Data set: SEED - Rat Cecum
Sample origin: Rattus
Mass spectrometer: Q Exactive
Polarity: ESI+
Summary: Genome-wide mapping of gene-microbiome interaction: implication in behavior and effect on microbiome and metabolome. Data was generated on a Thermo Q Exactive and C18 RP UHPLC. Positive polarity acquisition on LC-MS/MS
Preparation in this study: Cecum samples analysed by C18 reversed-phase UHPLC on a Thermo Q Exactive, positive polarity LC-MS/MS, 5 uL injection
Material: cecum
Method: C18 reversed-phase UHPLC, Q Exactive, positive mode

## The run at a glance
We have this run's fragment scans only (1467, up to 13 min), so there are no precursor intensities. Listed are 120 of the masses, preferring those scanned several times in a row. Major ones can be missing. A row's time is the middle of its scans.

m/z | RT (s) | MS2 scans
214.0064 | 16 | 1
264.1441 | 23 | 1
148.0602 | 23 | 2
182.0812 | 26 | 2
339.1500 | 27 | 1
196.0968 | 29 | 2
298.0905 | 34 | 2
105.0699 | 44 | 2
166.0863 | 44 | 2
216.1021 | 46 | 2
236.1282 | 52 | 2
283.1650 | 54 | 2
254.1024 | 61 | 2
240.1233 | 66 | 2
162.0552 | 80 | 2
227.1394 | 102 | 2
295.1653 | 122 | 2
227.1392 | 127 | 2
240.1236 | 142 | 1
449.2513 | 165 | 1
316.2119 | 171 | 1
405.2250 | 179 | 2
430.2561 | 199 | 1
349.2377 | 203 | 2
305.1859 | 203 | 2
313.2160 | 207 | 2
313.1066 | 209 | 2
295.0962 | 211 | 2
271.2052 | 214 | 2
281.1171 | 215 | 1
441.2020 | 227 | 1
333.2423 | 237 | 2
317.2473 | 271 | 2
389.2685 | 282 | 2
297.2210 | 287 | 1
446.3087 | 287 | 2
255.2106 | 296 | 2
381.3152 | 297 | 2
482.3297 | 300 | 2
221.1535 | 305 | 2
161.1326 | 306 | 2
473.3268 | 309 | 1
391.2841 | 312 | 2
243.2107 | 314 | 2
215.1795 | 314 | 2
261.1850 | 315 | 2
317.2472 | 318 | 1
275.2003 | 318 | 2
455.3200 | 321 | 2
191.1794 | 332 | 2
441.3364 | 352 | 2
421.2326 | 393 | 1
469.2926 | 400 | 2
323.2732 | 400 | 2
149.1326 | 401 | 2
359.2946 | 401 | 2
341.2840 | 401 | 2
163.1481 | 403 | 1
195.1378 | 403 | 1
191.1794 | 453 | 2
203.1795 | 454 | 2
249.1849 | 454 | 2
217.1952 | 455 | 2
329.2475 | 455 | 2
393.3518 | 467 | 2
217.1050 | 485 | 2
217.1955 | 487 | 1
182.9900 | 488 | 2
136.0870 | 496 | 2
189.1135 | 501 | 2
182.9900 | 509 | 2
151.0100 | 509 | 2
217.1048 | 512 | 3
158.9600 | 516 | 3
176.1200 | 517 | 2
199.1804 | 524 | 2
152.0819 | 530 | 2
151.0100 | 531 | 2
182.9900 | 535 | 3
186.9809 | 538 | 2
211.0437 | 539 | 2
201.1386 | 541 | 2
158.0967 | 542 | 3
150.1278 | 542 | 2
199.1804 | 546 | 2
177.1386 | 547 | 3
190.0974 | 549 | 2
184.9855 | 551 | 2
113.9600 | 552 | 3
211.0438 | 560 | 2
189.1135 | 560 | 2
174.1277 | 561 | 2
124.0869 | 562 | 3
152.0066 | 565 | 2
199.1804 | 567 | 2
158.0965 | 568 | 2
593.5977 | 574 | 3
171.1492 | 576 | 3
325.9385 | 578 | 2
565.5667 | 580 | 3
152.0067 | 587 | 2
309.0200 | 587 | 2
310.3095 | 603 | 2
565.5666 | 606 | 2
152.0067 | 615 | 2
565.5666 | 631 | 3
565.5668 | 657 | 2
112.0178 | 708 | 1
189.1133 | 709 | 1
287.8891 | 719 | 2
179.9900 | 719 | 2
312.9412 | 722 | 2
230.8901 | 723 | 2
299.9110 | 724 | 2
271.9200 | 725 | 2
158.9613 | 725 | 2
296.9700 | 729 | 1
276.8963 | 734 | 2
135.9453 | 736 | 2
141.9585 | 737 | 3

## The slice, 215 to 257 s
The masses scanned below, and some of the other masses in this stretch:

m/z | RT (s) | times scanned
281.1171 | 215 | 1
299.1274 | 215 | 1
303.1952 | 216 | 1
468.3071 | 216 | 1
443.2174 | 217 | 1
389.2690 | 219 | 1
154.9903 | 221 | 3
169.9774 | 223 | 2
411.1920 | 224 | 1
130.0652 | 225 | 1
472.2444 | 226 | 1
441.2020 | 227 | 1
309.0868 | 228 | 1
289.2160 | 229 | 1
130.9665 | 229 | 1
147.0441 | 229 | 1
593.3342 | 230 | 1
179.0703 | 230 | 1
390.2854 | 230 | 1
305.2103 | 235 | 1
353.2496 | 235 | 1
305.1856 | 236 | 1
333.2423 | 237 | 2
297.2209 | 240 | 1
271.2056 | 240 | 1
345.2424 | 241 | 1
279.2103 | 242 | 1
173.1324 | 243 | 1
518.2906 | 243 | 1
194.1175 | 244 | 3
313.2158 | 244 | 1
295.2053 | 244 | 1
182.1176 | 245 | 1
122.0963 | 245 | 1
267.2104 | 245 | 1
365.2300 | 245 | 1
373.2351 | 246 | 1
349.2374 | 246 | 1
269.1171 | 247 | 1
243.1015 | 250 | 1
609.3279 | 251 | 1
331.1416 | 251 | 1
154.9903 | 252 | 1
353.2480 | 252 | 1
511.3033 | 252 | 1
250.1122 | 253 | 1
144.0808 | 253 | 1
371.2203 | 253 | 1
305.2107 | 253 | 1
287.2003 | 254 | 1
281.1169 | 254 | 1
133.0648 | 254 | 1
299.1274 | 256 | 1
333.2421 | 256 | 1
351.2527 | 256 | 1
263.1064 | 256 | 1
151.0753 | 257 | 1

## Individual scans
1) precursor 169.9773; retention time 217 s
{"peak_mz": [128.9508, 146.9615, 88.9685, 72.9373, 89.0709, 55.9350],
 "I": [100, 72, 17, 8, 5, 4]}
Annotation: Likely inorganic or metal-containing ion. Estimated probability 0.80.

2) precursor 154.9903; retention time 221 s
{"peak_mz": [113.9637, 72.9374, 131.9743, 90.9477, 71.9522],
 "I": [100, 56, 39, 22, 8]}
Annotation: Likely inorganic or metal-containing ion. Estimated probability 0.80.

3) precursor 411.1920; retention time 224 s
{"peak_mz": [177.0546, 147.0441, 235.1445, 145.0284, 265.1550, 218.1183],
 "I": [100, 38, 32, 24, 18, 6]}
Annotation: Likely COc1cc(C=CC(=O)NCCCCNC(=O)C=Cc2ccc(O)cc2)ccc1O (C23H26N2O5, [M+H]+). Estimated probability 0.72. Class: Cinnamic acids and derivatives.
Assigned peaks: 145.0284: C9H5O2+; 147.0441: C9H7O2+ coumaroyl acylium; 177.0546: C10H9O3+ feruloyl acylium; 218.1183: C13H16NO2+; 235.1445: C13H19N2O2+; 265.1550: C14H21N2O3+
Ranked candidates for C23H26N2O5 [M+H]+: COc1cc(C=CC(=O)NCCCCNC(=O)C=Cc2ccc(O)cc2)ccc1O 72%; Coumaroyl feruloylputrescine, COc1cc(C=CC(=O)N(CCCCN)C(=O)C=Cc2ccc(O)cc2)ccc1O 4%; something else 24%

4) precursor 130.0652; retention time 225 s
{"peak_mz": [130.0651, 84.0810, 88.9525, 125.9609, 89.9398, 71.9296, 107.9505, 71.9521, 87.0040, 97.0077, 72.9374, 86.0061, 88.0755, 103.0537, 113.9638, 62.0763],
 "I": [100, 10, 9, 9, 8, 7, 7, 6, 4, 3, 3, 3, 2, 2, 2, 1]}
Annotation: Ion formula C9H8N+; adduct and structure open. This ion alone may not settle the call.

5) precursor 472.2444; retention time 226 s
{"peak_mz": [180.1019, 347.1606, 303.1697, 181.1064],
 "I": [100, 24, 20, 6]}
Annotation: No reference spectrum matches. Ranked ion formulas (unconfirmed): C25H34N3O6+ 0.54. Top candidate: [M+H]+ of C25H33N3O6. Assuming C25H34N3O6+: assigned product ions: 347.1606 C18H23N2O5+, 303.1697 C17H23N2O3+, 180.1019 C10H14NO2+.

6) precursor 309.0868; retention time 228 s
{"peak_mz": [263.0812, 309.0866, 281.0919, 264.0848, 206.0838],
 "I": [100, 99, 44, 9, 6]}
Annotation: Likely Flazin, O=C(O)c1cc2c([nH]c3ccccc32)c(-c2ccc(CO)o2)n1 (C17H12N2O4, [M+H]+). Estimated probability 0.75.
Assigned peaks: 263.0812: C16H11N2O2+ (loss of CH2O2); 281.0919: C16H13N2O3+ (loss of CO); 309.0866: C17H13N2O4+ precursor
Ranked candidates for C17H12N2O4 [M+H]+: Flazin, O=C(O)c1cc2c([nH]c3ccccc32)c(-c2ccc(CO)o2)n1 75%; something else 25%

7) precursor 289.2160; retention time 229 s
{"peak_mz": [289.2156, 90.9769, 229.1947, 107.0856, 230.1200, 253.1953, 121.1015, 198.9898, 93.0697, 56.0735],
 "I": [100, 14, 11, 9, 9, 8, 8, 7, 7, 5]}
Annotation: Ion formula probably C19H29O2+. Estimated probability 0.80.
Assigned peaks: 93.0697: C7H9+; 107.0856: C8H11+; 121.1015: C9H13+; 229.1947: C17H25+ (loss of C2H4O2); 253.1953: C19H25+ (loss of 2 H2O); 289.2156: C19H29O2+ precursor

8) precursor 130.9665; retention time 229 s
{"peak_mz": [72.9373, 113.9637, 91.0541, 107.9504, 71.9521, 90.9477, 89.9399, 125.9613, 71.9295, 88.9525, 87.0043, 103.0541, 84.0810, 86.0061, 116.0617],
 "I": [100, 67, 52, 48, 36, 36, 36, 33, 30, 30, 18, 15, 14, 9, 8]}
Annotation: Likely inorganic or metal-containing ion. Estimated probability 0.80.

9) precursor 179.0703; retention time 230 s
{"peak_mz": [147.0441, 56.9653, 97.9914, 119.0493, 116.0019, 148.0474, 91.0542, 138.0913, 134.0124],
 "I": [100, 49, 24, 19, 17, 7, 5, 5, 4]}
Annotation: Likely Methyl 4-hydroxycinnamate, COC(=O)C=Cc1ccc(O)cc1 (C10H10O3, [M+H]+). Estimated probability 0.72. Class: Cinnamic acids and derivatives.
Assigned peaks: 91.0542: C7H7+ benzyl/tropylium; 119.0493: C8H7O+ (loss of C2H4O2); 147.0441: C9H7O2+ coumaroyl acylium
Ranked candidates for C10H10O3 [M+H]+: Methyl 4-hydroxycinnamate, COC(=O)C=Cc1ccc(O)cc1 72%; something else 28%

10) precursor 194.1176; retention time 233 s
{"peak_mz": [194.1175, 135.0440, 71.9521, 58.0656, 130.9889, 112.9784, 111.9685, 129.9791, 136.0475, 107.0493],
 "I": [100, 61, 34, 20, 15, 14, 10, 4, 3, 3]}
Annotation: C11H16NO2+; most likely C11H16NO2 as [M]+. No structure assigned. Estimated probability 0.81.
Assigned peaks: 58.0656: C3H8N+; 107.0493: C7H7O+ (loss of C4H9NO); 135.0440: C8H7O2+ (loss of C3H9N); 194.1175: C11H16NO2+ precursor
Ranked candidates for C11H16NO2 [M]+: (4-carboxyphenyl)methyl-trimethylazanium, C[N+](C)(C)Cc1ccc(C(=O)O)cc1 48%; (3-carboxyphenyl)methyl-trimethylazanium, C[N+](C)(C)Cc1cccc(C(=O)O)c1 3%; something else 49%

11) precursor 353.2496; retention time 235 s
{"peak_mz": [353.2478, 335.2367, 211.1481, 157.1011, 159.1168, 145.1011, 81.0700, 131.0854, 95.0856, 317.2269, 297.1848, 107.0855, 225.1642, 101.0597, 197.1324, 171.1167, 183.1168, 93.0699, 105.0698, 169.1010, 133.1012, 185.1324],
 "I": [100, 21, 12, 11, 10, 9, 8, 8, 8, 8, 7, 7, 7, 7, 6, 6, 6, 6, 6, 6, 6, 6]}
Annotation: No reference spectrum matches. Formula: undetermined. Small ions: 145.1011 C11H13+, 133.1012 C10H13+, 131.0854 C10H11+, 107.0855 C8H11+, 105.0698 C8H9+, 101.0597 C5H9O2+, 95.0856 C7H11+, 93.0699 C7H9+, 81.0700 C6H9+.

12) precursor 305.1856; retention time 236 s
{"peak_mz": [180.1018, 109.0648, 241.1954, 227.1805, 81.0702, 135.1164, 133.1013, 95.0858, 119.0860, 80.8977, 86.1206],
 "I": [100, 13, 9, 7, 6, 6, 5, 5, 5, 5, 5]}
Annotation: Ion formula probably C17H25N2O3+. This scan alone may not settle the call. Estimated probability 0.74.
Assigned peaks: 81.0702: C6H9+; 95.0858: C7H11+; 109.0648: C7H9O+; 119.0860: C9H11+; 133.1013: C10H13+; 135.1164: C10H15+; 180.1018: C10H14NO2+

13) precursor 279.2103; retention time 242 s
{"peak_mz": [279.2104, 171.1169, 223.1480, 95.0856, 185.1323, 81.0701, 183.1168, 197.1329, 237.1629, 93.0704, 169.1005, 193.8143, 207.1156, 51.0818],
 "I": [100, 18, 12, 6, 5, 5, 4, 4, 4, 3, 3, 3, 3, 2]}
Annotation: Ion formula probably C21H27+. Estimated probability 0.64.
Assigned peaks: 81.0701: C6H9+; 93.0704: C7H9+; 95.0856: C7H11+; 169.1005: C13H13+; 171.1169: C13H15+; 183.1168: C14H15+ (loss of C7H12); 185.1323: C14H17+ (loss of C7H10); 197.1329: C15H17+ (loss of C6H10); 223.1480: C17H19+ (loss of C4H8); 237.1629: C18H21+ (loss of C3H6); 279.2104: C21H27+ precursor

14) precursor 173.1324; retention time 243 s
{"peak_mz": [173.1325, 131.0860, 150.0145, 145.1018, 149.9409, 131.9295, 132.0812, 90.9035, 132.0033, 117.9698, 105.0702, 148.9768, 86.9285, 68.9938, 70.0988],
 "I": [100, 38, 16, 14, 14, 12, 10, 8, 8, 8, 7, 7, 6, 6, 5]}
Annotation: Ion formula C13H17+; adduct and structure open. This scan alone may not settle the call.

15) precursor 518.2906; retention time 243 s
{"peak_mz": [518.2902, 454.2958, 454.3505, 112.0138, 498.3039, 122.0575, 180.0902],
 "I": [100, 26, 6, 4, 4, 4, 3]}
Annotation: Ion formula probably C27H45NNaO5S+. This scan alone may not settle the call.

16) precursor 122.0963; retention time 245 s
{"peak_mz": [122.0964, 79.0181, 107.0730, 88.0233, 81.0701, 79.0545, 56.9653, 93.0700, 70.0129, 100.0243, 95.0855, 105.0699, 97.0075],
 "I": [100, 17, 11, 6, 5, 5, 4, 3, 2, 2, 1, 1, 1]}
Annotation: Ion formula C8H12N+; adduct and structure open.

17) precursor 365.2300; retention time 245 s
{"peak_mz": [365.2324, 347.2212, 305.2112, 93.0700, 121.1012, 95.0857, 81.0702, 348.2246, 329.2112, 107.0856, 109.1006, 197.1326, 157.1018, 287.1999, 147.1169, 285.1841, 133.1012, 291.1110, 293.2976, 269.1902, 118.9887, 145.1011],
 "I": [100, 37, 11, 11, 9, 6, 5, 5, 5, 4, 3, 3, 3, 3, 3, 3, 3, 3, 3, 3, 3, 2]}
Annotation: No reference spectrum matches. Formula: undetermined. Small ions: 157.1018 C12H13+, 147.1169 C11H15+, 145.1011 C11H13+, 133.1012 C10H13+, 121.1012 C9H13+, 109.1006 C8H13+, 107.0856 C8H11+, 95.0857 C7H11+, 93.0700 C7H9+, 81.0702 C6H9+.

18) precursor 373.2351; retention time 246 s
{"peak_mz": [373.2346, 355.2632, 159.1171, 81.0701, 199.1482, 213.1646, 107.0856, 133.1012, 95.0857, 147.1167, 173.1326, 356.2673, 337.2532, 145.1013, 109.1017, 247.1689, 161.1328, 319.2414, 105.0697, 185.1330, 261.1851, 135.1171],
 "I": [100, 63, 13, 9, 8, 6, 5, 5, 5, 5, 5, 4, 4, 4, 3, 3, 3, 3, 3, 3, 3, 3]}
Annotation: Ion formula probably C21H34NaO4+.

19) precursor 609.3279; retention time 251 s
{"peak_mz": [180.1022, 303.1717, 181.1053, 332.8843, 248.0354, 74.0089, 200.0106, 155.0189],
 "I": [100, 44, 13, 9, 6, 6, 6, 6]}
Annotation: C33H45N4O7+; most likely C33H44N4O7 as [M+H]+. No structure assigned. Estimated probability 0.84. Class: Tetrapyrroles and derivatives.
Assigned peaks: 180.1022: C10H14NO2+

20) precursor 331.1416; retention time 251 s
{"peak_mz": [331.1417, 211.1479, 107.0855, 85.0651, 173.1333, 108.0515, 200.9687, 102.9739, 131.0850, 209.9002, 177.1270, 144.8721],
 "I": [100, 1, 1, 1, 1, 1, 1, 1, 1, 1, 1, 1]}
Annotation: Ion formula probably C19H20N2NaO2+. Estimated probability 0.62.
Assigned peaks: 85.0651: C5H9O+; 107.0855: C8H11+; 131.0850: C10H11+; 173.1333: C13H17+; 177.1270: C12H17O+; 211.1479: C16H19+; 331.1417: C19H20N2NaO2+ precursor
Ranked candidates for C19H20N2O2 [M+Na]+: Gts-21, COc1ccc(C=C2CCCN=C2c2cccnc2)c(OC)c1 30%; something else 70%

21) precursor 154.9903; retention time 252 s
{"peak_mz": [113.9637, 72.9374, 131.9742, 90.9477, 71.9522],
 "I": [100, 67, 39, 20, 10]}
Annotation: Likely inorganic or metal-containing ion. Estimated probability 0.80.

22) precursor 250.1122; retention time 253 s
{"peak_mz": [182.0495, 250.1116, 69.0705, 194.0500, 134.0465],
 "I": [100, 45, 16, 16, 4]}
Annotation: [M+H]+ of C11H15N5S; best candidate, uncertain: N-(3-methylbut-2-enyl)-2-methylsulfanyl-7H-purin-6-amine, CSc1nc(NCC=C(C)C)c2[nH]cnc2n1. Estimated probability 0.62.
Assigned peaks: 69.0705: C5H9+; 134.0465: C5H4N5+; 182.0495: C6H8N5S+ (loss of C5H8); 194.0500: C7H8N5S+ (loss of C4H8); 250.1116: C11H16N5S+ precursor
Ranked candidates for C11H15N5S [M+H]+: N-(3-methylbut-2-enyl)-2-methylsulfanyl-7H-purin-6-amine, CSc1nc(NCC=C(C)C)c2[nH]cnc2n1 62%; something else 38%

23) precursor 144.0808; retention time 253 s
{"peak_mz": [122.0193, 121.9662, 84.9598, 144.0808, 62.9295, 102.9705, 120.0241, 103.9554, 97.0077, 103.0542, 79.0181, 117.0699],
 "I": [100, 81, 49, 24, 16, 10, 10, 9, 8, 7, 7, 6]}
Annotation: Likely inorganic or metal-containing ion. This scan alone may not settle the call. Estimated probability 0.78.

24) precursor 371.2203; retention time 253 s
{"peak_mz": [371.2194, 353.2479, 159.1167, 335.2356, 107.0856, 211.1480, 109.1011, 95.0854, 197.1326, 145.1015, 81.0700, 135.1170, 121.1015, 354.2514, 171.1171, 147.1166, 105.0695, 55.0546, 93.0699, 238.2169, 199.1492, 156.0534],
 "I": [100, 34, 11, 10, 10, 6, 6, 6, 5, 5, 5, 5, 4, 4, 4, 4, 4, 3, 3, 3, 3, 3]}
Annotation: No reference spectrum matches. Formula: undetermined. Small ions: 171.1171 C13H15+, 159.1167 C12H15+, 147.1166 C11H15+, 145.1015 C11H13+, 135.1170 C10H15+, 121.1015 C9H13+, 109.1011 C8H13+, 107.0856 C8H11+, 105.0695 C8H9+, 95.0854 C7H11+, 93.0699 C7H9+, 81.0700 C6H9+, 55.0546 C4H7+.

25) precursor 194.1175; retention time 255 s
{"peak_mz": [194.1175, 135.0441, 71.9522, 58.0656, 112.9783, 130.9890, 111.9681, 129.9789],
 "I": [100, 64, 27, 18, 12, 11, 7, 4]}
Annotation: C11H16NO2+; most likely C11H16NO2 as [M]+. No structure assigned. Estimated probability 0.81.
Assigned peaks: 58.0656: C3H8N+; 135.0441: C8H7O2+ (loss of C3H9N); 194.1175: C11H16NO2+ precursor
Ranked candidates for C11H16NO2 [M]+: (4-carboxyphenyl)methyl-trimethylazanium, C[N+](C)(C)Cc1ccc(C(=O)O)cc1 48%; (3-carboxyphenyl)methyl-trimethylazanium, C[N+](C)(C)Cc1cccc(C(=O)O)c1 3%; something else 49%

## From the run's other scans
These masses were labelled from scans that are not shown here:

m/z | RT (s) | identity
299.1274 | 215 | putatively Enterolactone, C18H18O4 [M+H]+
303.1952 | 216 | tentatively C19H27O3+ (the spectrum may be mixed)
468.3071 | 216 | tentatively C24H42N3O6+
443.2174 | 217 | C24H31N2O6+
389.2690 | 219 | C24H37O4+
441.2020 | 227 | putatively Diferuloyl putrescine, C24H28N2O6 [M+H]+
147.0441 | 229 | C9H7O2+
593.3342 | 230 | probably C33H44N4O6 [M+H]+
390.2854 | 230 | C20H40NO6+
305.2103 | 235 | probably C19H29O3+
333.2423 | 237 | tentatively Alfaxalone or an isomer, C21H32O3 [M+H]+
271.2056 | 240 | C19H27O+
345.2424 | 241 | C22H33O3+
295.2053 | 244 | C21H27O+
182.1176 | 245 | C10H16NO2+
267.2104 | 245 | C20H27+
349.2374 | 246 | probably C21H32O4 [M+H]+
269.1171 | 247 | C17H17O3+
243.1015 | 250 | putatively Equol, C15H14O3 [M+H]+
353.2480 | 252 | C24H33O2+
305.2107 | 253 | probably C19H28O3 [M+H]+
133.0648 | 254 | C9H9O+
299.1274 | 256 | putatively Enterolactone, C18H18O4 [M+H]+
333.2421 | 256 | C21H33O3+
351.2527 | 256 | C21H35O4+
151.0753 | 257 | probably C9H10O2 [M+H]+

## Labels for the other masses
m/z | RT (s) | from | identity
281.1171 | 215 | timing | probably [M+H-H2O]+ of the molecule that gives 299.1274 (putatively Enterolactone)
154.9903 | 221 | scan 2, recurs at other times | probably an inorganic or metal-containing ion (perhaps background, or a peak's tail)
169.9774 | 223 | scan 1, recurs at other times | probably an inorganic or metal-containing ion (perhaps background, or a peak's tail)
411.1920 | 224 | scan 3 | likely COc1cc(C=CC(=O)NCCCCNC(=O)C=Cc2ccc(O)cc2)ccc1O, C23H26N2O5 [M+H]+
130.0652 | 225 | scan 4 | probably C9H8N+
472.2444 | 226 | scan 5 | unlabelled
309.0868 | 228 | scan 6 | likely Flazin, C17H12N2O4 [M+H]+
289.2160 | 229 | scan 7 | tentatively C19H29O2+
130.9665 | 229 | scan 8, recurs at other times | probably an inorganic or metal-containing ion (perhaps background, or a peak's tail)
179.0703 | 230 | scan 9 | likely Methyl 4-hydroxycinnamate, C10H10O3 [M+H]+
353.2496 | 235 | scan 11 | unlabelled
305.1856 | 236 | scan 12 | tentatively C17H25N2O3+
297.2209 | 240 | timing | probably [M+H-2H2O]+ of the molecule that gives 333.2423 (tentatively Alfaxalone or an isomer)
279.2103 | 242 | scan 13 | tentatively C21H27+
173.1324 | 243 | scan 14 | probably C13H17+
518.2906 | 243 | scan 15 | tentatively C27H45NNaO5S+
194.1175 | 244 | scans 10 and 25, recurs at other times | probably C11H16NO2 [M]+ (perhaps background, or a peak's tail)
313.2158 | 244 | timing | probably [M+H-2H2O]+ of the molecule that gives 349.2374 (C21H32O4)
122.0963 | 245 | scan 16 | probably C8H12N+
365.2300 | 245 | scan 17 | unlabelled
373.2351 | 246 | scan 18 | tentatively C21H34NaO4+
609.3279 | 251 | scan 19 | probably C33H44N4O7 [M+H]+
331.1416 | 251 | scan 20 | tentatively C19H20N2NaO2+
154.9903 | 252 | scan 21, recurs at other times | probably an inorganic or metal-containing ion (perhaps background, or a peak's tail)
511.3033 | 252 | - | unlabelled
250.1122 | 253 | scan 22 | tentatively N-(3-methylbut-2-enyl)-2-methylsulfanyl-7H-purin-6-amine, C11H15N5S [M+H]+
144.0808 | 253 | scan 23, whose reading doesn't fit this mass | unlabelled
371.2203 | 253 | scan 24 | unlabelled
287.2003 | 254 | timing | probably [M+H-H2O]+ of the molecule that gives 305.2107 (C19H28O3)
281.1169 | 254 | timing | probably [M+H-H2O]+ of the molecule that gives 299.1274 (putatively Enterolactone)
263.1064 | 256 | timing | probably [M+H-2H2O]+ of the molecule that gives 299.1274 (putatively Enterolactone)

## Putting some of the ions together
- At 215 s, 2 masses probably come from one molecule, putatively Enterolactone (C18H18O4): 299.1274 [M+H]+ and 281.1171 [M+H-H2O]+.
- At 237 s, 2 masses probably come from one molecule, tentatively Alfaxalone or an isomer (C21H32O3): 333.2423 [M+H]+ and 297.2209 [M+H-2H2O]+.
- At 246 s, 2 masses probably come from one molecule, C21H32O4: 349.2374 [M+H]+ and 313.2158 [M+H-2H2O]+.
- At 253 s, 2 masses probably come from one molecule, C19H28O3: 305.2107 [M+H]+ and 287.2003 [M+H-H2O]+.
- At 256 s, 3 masses probably come from one molecule, putatively Enterolactone (C18H18O4): 299.1274 [M+H]+, 281.1169 [M+H-H2O]+ and 263.1064 [M+H-2H2O]+.